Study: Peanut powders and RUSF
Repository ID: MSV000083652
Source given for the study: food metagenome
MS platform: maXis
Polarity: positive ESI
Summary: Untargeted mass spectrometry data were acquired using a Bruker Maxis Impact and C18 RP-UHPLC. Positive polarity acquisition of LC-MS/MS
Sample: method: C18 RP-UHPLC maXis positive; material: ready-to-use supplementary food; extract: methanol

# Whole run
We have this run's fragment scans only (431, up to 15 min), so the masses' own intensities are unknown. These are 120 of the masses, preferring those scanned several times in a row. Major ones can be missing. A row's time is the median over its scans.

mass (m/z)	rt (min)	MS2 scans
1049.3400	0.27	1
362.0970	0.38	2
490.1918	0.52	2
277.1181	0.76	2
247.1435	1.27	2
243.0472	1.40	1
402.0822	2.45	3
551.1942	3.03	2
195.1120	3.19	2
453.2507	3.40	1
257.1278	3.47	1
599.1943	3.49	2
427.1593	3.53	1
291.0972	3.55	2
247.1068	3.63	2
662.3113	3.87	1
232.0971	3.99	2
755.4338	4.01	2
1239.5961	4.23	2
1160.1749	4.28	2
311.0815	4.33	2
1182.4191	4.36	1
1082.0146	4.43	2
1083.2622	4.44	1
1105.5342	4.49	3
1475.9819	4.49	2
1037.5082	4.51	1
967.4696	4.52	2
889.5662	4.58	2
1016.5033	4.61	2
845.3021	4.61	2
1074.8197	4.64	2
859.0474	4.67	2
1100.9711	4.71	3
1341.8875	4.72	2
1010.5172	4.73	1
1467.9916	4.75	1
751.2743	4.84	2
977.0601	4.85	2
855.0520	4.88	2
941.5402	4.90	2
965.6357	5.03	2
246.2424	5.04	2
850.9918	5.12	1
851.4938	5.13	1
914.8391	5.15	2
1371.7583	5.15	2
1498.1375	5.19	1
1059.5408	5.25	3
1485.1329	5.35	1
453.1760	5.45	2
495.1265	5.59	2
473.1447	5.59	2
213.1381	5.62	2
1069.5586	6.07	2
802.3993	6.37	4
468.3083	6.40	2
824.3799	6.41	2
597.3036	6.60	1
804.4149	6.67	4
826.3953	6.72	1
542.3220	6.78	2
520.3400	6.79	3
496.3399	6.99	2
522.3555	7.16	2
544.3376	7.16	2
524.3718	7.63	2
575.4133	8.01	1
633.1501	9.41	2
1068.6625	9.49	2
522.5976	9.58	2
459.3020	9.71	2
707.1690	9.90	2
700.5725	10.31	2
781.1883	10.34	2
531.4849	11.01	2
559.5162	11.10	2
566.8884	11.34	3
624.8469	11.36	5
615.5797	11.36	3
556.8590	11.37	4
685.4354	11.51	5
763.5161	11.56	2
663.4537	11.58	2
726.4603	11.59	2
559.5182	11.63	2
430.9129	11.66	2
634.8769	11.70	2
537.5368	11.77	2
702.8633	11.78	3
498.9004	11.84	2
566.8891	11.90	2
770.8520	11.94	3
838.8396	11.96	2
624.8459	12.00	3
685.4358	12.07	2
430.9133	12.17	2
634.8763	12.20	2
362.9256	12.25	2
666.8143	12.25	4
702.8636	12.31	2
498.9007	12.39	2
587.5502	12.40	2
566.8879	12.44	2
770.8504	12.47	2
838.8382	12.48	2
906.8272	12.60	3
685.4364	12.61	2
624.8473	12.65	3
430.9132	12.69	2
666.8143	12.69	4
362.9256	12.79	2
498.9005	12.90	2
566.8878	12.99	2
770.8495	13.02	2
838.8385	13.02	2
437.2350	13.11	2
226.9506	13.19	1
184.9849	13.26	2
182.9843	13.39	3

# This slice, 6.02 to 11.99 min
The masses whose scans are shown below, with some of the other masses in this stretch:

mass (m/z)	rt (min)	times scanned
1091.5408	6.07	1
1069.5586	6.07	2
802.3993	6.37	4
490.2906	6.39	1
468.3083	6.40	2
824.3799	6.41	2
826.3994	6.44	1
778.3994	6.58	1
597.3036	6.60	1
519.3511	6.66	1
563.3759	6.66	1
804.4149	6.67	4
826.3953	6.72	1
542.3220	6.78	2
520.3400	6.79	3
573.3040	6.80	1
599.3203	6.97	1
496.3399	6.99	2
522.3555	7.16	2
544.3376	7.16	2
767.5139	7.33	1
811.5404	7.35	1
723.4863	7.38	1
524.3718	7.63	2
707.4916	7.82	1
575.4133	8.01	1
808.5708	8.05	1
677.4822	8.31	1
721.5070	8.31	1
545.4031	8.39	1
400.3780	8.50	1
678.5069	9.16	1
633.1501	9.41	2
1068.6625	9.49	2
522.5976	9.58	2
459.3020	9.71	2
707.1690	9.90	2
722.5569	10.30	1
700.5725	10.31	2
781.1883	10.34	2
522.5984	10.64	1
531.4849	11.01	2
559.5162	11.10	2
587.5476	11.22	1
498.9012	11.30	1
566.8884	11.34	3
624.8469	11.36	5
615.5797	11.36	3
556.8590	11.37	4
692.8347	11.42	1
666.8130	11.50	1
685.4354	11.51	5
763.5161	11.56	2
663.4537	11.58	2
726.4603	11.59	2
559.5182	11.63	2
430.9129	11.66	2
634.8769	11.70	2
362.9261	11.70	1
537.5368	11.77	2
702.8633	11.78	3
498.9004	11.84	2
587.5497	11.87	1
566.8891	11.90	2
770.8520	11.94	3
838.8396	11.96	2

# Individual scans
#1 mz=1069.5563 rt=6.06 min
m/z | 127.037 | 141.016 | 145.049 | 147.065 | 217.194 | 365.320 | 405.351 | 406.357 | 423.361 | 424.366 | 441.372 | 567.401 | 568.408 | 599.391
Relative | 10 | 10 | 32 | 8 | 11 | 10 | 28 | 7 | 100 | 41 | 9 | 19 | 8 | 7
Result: Likely Soyasaponin bg, CC1=C(O)C(=O)CC(OC2CC(C)(C)CC3C4=CCC5C6(C)CCC(OC7OC(C(=O)O)C(O)C(O)C7OC7OC(CO)C(O)C(O)C7OC7OC(C)C(O)C(O)C7O)C(C)(CO)C6CCC5(C)C4(C)CCC23C)O1 or a close isomer (C54H84O21, [M+H]+).
Peak assignments:
  127.037 = C6H7O3+
  145.049 = C6H9O4+
  147.065 = C6H11O4+
  217.194 = C16H25+
  365.320 = C27H41+
  405.351 = C30H45+
  423.361 = C30H47O+
  441.372 = C30H49O2+
  599.391 = C36H55O7+

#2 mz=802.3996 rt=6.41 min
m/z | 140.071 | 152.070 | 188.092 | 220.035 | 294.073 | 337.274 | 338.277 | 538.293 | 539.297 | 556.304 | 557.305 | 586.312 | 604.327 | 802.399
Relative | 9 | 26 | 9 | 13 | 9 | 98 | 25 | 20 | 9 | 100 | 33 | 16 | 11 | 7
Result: By mass alone: 140.071 C7H10NO2+. Formula: undetermined. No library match.

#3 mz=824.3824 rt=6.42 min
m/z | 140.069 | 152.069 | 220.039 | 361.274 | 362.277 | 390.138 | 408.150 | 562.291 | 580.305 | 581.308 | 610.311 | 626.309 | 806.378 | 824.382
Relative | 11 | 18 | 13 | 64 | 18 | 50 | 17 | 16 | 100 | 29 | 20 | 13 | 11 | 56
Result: Formula: undetermined. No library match.

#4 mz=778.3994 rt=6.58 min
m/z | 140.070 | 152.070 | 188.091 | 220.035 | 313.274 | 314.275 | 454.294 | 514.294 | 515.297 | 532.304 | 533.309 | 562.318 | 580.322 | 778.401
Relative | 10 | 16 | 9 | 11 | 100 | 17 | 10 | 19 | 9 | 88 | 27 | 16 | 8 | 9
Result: By mass alone: 152.070 C8H10NO2+, 140.070 C7H10NO2+. Formula: undetermined. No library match.

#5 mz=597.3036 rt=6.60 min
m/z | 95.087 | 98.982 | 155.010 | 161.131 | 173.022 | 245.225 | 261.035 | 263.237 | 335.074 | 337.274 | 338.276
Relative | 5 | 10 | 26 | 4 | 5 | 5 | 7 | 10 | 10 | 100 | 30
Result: Tentatively the lipid LPI 18:2 (C27H49O12P, [M+H]+).
Peak assignments:
  155.010 = C3H8O5P+
  245.225 = C18H29+
  261.035 = C6H14O9P+
  263.237 = C18H31O+
  335.074 = C9H20O11P+
  337.274 = C21H37O3+

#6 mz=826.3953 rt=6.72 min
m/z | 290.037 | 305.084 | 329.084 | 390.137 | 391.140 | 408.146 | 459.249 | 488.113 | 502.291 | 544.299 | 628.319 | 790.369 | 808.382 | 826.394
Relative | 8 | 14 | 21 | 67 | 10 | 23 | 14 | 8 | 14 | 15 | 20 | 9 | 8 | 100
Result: Mass differences fit H2O to 808.382, 2 H2O to 790.369. Formula: undetermined. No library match.

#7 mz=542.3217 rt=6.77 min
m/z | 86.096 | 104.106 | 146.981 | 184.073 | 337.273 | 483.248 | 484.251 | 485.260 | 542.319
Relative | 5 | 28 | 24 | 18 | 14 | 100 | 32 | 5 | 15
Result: Likely formula C26H50NO7P ([M+Na]+, ion C26H50NNaO7P+). Class: Glycerophospholipids.
Peak assignments:
  86.096 = C5H12N+
  104.106 = C5H14NO+
  146.981 = C2H5NaO4P+
  337.273 = C21H37O3+
  483.248 = C23H41NaO7P+ (C3H9N lost)
  485.260 = C23H43NaO7P+ (C3H7N lost)
  542.319 = C26H50NNaO7P+ (precursor)

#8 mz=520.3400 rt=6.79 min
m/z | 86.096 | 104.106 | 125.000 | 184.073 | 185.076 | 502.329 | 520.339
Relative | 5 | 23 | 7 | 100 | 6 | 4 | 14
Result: Comes out with scan 7, and the two masses fit one molecule, C26H50NO7P, as [M+Na]+ there and [M+H]+ here. lysophosphatidylcholine; LPC 18:2; C26H50NO7P; [M+H]+.
Peak assignments:
  86.096 = C5H12N+
  104.106 = C5H14NO+
  125.000 = C2H6O4P+
  184.073 = C5H15NO4P+
  502.329 = C26H49NO6P+ (H2O lost)
  520.339 = C26H51NO7P+ (precursor)

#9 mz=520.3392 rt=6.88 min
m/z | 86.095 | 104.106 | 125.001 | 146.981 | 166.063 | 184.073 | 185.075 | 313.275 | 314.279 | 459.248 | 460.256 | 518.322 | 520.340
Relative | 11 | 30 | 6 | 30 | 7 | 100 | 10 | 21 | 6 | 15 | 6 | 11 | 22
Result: Appears at about the same time as scan 7, and the two masses fit one molecule, C26H50NO7P, as [M+Na]+ there and [M+H]+ here. Tentatively the lipid LPC 18:2 (C26H50NO7P, [M+H]+).
Peak assignments:
  104.106 = C5H14NO+
  166.063 = C5H13NO3P+
  184.073 = C5H15NO4P+
  520.340 = C26H51NO7P+ (precursor)

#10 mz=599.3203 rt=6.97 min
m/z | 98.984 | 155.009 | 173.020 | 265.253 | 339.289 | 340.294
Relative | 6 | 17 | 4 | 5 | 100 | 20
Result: Likely formula C27H51O12P ([M+H]+, ion C27H52O12P+). Class: Glycerophospholipids.
Peak assignments:
  98.984 = H4O4P+
  155.009 = C3H8O5P+
  173.020 = C3H10O6P+
  339.289 = C21H39O3+

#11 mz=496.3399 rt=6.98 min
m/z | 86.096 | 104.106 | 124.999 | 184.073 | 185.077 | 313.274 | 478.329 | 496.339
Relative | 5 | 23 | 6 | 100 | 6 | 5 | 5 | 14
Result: Fragments are those of a lysophosphatidylcholine. Mass fits LPC 16:0, C24H50NO7P, as [M+H]+.
Peak assignments:
  86.096 = C5H12N+
  104.106 = C5H14NO+
  124.999 = C2H6O4P+
  184.073 = C5H15NO4P+
  313.274 = C19H37O3+
  478.329 = C24H49NO6P+ (H2O lost)
  496.339 = C24H51NO7P+ (precursor)

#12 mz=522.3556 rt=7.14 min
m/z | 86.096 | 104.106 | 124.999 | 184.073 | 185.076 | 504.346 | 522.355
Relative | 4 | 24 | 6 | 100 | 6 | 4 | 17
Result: Level 3: LPC 18:1 | C26H52NO7P | [M+H]+.
Peak assignments:
  86.096 = C5H12N+
  104.106 = C5H14NO+
  124.999 = C2H6O4P+
  184.073 = C5H15NO4P+
  522.355 = C26H53NO7P+ (precursor)

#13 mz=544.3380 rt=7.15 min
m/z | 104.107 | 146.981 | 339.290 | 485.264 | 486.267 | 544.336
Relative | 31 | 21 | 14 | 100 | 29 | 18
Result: Comes out with scan 12, and the two masses fit one molecule, C26H52NO7P, as [M+H]+ there and [M+Na]+ here. The ion is then C26H52NNaO7P+.
Peak assignments:
  104.107 = C5H14NO+
  146.981 = C2H5NaO4P+
  339.290 = C24H37N+•
  485.264 = C23H43NaO7P+ (C3H9N lost)
  544.336 = C26H52NNaO7P+ (precursor)

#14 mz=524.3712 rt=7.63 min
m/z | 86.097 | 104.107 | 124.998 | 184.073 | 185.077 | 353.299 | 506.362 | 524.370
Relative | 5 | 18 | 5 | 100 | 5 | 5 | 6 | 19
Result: [M+H]+ of LPC 18:0, C26H54NO7P (rule-based lipid annotation). Branching and the place of the chain on the backbone are not determined.
Peak assignments:
  86.097 = C5H12N+
  104.107 = C5H14NO+
  184.073 = C5H15NO4P+
  524.370 = C26H55NO7P+ (precursor)

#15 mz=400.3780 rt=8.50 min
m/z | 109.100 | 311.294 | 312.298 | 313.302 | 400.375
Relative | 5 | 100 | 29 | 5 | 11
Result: Tentatively 2-hydroxyethyl-dimethyl-(2-octadecanoyloxyethyl)azanium, CCCCCCCCCCCCCCCCCC(=O)OCC[N+](C)(C)CCO or a related isomer (C24H50NO3, [M]+).
Peak assignments:
  109.100 = C8H13+
  311.294 = C20H39O2+ (C4H11NO lost)
  400.375 = C24H50NO3+ (precursor)

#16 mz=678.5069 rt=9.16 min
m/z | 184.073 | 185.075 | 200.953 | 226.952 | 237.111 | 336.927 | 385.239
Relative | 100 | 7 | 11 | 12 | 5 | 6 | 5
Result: [M+H]+ of PC 28:0, C36H72NO8P (rule-based lipid annotation).
Peak assignments:
  184.073 = C5H15NO4P+
  237.111 = C13H17O4+

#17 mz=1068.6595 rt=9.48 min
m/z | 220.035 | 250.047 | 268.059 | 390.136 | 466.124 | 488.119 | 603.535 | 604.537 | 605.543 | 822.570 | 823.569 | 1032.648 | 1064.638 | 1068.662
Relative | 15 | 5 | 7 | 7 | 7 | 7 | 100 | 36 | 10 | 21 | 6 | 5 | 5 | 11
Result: Likely formula C53H98NO18P ([M+H]+, ion C53H99NO18P+).
Peak assignments:
  220.035 = C7H11NO5P+
  268.059 = C15H10NO4+
  603.535 = C39H71O4+
  1068.662 = C53H99NO18P+ (precursor)
Chance of each structure for C53H98NO18P [M+H]+:
  CCCCCCCCC=CCCCCCCCC(=O)OCC(COP(=O)(O)OCCNCC1(O)OCC(O)C(OC2OC(CO)C(O)C(O)C2O)C1O)OC(=O)CCCCCCCC=CCCCCCCCC (in silico) (0.13)
  none of these (0.87)

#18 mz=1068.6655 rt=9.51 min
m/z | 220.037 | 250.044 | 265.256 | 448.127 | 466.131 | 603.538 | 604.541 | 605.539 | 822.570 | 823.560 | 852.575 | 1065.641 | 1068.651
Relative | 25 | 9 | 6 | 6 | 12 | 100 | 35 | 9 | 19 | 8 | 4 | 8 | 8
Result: Likely formula C53H98NO18P ([M+H]+, ion C53H99NO18P+). A better scan would help confirm this.
Peak assignments:
  220.037 = C7H11NO5P+
  1068.651 = C53H99NO18P+ (precursor)
Chance of each structure for C53H98NO18P [M+H]+:
  CCCCCCCCC=CCCCCCCCC(=O)OCC(COP(=O)(O)OCCNCC1(O)OCC(O)C(OC2OC(CO)C(O)C(O)C2O)C1O)OC(=O)CCCCCCCC=CCCCCCCCC (in silico) (0.10)
  none of these (0.90)

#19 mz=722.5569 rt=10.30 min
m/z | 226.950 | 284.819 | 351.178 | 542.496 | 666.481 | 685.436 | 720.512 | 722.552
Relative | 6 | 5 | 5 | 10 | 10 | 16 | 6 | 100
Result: The ion is C40H77NNaO8+. Another ion of the same compound would help confirm this.

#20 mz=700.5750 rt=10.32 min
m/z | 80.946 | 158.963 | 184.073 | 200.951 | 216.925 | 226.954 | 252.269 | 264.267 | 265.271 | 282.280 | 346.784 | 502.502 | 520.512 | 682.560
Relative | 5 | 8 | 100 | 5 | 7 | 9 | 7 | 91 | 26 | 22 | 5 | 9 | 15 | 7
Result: The fragments point to hexosylceramide: HexCer 18:1;O2/16:0, C40H77NO8, [M+H]+.
Peak assignments:
  264.267 = C18H34N+
  682.560 = C40H76NO7+ (H2O lost)

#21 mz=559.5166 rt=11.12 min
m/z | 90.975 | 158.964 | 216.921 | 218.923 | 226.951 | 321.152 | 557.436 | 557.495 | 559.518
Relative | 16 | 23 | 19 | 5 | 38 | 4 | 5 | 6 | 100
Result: Likely inorganic or metal-containing ion.

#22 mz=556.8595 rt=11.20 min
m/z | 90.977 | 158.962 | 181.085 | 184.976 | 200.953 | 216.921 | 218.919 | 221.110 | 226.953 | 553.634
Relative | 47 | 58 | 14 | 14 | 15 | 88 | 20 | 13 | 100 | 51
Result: Likely inorganic or metal-containing ion.

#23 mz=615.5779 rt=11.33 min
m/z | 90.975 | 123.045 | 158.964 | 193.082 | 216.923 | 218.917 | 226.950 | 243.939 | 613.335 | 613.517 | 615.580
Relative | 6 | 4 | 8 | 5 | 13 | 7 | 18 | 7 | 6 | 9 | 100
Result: Likely inorganic or metal-containing ion.

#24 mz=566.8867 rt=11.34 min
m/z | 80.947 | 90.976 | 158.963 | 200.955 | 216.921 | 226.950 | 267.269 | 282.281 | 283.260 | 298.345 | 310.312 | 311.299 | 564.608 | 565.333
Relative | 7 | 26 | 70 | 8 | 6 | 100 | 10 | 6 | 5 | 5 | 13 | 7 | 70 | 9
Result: Likely salt cluster ion.

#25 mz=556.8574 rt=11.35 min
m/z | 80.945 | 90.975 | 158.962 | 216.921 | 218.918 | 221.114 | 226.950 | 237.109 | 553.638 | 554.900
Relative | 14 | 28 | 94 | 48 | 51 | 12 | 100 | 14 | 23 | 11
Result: Likely inorganic or metal-containing ion.

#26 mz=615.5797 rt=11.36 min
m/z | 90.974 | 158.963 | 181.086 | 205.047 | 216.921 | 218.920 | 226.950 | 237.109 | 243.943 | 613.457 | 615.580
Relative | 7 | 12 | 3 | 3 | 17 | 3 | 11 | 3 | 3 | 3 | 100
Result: Likely inorganic or metal-containing ion.

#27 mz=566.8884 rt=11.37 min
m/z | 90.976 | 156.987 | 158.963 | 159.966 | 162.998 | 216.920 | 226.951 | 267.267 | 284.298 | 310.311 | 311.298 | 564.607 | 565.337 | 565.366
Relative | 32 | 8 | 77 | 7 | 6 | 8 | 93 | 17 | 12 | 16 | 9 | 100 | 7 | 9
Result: Likely salt cluster ion.

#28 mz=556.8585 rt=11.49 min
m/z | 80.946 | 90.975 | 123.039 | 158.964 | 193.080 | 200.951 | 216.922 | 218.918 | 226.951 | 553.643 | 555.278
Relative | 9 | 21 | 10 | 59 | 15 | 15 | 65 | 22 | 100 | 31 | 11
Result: Likely inorganic or metal-containing ion.

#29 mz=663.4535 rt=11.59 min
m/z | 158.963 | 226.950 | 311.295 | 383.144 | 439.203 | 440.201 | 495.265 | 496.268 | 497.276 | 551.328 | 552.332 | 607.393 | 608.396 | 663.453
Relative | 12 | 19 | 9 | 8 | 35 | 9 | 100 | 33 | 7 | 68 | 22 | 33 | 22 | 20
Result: Tris(2,4-di-tert-butylphenyl)phosphate, C42H63O4P, [M+H]+, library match (level 2). SMILES CC(C)(C)c1ccc(OP(=O)(Oc2ccc(C(C)(C)C)cc2C(C)(C)C)Oc2ccc(C(C)(C)C)cc2C(C)(C)C)c(C(C)(C)C)c1. Belongs to Organic phosphoric acids and derivatives.
Peak assignments:
  439.203 = C26H32O4P+
  495.265 = C30H40O4P+
  551.328 = C34H48O4P+
  608.396 = C38H57O4P+•
  663.453 = C42H64O4P+ (precursor)

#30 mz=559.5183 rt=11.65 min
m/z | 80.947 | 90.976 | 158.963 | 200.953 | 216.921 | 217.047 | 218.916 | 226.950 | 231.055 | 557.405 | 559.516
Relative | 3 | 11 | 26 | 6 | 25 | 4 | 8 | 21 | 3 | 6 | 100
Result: Likely inorganic or metal-containing ion.

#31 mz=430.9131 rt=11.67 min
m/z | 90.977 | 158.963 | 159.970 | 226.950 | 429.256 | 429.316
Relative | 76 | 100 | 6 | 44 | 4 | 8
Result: Likely salt cluster ion.

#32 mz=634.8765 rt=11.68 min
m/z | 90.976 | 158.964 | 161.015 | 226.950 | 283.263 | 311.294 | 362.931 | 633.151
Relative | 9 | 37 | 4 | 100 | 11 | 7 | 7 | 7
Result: Likely salt cluster ion.

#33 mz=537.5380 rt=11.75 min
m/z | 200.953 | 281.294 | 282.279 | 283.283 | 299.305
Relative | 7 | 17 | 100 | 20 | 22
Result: Ion formula probably C34H69N2O2+. A better scan would help confirm this.
Peak assignments:
  281.294 = C18H37N2+
  282.279 = C18H36NO+
  299.305 = C18H39N2O+
Chance of each structure for C34H68N2O2 [M+H]+:
  N-[2-(hexadecanoylamino)ethyl]hexadecanamide, CCCCCCCCCCCCCCCC(=O)NCCNC(=O)CCCCCCCCCCCCCCC (0.38)
  none of these (0.62)

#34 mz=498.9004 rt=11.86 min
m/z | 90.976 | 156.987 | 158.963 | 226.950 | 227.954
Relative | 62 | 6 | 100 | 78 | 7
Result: Likely salt cluster ion.

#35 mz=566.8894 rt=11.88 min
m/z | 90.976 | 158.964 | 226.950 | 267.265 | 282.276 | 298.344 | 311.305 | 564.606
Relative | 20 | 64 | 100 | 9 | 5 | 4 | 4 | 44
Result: Likely salt cluster ion.

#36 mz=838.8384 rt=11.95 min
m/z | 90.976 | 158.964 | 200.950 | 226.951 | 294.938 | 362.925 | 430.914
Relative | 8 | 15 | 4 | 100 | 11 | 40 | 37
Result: Likely salt cluster ion.

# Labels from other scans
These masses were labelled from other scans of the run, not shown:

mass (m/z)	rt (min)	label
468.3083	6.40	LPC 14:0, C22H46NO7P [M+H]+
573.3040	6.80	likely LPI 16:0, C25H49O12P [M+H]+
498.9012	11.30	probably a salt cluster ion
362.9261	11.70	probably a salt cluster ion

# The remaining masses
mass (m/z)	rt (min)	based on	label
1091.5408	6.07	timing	probably [M+Na]+ of the molecule that gives 1069.5586 (likely Soyasaponin bg or an isomer)
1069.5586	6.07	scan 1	likely Soyasaponin bg or an isomer, C54H84O21 [M+H]+
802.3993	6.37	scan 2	not assigned
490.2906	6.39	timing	probably [M+Na]+ of the molecule that gives 468.3083 (LPC 14:0)
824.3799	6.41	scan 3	not assigned
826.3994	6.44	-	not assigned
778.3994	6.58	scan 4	not assigned
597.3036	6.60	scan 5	tentatively LPI 18:2, C27H49O12P [M+H]+
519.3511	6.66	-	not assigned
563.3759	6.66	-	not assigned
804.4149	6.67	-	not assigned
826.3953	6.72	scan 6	not assigned
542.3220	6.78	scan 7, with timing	probably [M+Na]+ of the molecule that gives 520.3400 (LPC 18:2)
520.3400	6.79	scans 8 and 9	LPC 18:2, C26H50NO7P [M+H]+
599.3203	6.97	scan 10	probably C27H51O12P [M+H]+
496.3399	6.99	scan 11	LPC 16:0, C24H50NO7P [M+H]+
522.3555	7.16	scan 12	LPC 18:1, C26H52NO7P [M+H]+
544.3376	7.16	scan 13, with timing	probably [M+Na]+ of the molecule that gives 522.3555 (LPC 18:1)
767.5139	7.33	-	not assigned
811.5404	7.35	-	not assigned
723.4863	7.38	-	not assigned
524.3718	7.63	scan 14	LPC 18:0, C26H54NO7P [M+H]+
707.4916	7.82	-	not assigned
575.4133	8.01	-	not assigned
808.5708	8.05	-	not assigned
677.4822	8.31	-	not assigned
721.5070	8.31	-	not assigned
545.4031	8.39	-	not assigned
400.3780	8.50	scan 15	tentatively 2-hydroxyethyl-dimethyl-(2-octadecanoyloxyethyl)azanium or an isomer, C24H50NO3 [M]+, usually a lab contaminant
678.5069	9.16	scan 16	PC 28:0, C36H72NO8P [M+H]+
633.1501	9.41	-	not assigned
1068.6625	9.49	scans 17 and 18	probably C53H98NO18P [M+H]+
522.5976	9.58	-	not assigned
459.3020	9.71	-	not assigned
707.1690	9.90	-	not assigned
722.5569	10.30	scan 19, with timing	probably [M+Na]+ of the molecule that gives 700.5725 (HexCer 18:1;O2/16:0)
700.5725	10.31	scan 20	HexCer 18:1;O2/16:0, C40H77NO8 [M+H]+
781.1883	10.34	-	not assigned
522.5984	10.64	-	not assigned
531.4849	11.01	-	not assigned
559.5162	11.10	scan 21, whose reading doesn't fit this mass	not assigned
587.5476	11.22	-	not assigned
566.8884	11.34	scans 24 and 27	probably a salt cluster ion
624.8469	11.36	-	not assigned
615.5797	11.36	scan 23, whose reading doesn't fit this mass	not assigned
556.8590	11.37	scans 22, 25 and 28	probably an inorganic or metal-containing ion
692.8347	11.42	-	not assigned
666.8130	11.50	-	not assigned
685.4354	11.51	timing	probably [M+Na]+ of the molecule that gives 663.4537 (putatively Tris(2,4-di-tert-butylphenyl)phosphate), usually a lab contaminant
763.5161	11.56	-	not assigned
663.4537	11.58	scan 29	putatively Tris(2,4-di-tert-butylphenyl)phosphate, C42H63O4P [M+H]+, usually a lab contaminant
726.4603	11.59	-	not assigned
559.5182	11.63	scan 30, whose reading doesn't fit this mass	not assigned
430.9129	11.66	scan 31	probably a salt cluster ion
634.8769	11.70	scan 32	probably a salt cluster ion
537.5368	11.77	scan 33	tentatively C34H69N2O2+
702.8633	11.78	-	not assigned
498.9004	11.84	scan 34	probably a salt cluster ion
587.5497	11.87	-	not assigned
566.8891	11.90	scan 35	probably a salt cluster ion
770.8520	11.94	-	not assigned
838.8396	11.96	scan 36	probably a salt cluster ion

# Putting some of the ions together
- At 6.07 min, 2 masses probably come from one molecule, likely Soyasaponin bg or an isomer (C54H84O21): 1069.5586 [M+H]+ and 1091.5408 [M+Na]+.
- At 6.40 min, 2 masses probably come from one molecule, LPC 14:0 (C22H46NO7P): 468.3083 [M+H]+ and 490.2906 [M+Na]+.
- At 6.79 min, 2 masses probably come from one molecule, LPC 18:2 (C26H50NO7P): 520.3400 [M+H]+ and 542.3220 [M+Na]+.
- At 7.16 min, 2 masses probably come from one molecule, LPC 18:1 (C26H52NO7P): 522.3555 [M+H]+ and 544.3376 [M+Na]+.
- At 10.31 min, 2 masses probably come from one molecule, HexCer 18:1;O2/16:0 (C40H77NO8): 700.5725 [M+H]+ and 722.5569 [M+Na]+.
- At 11.58 min, 2 masses probably come from one molecule, putatively Tris(2,4-di-tert-butylphenyl)phosphate (C42H63O4P), usually a lab contaminant: 663.4537 [M+H]+ and 685.4354 [M+Na]+.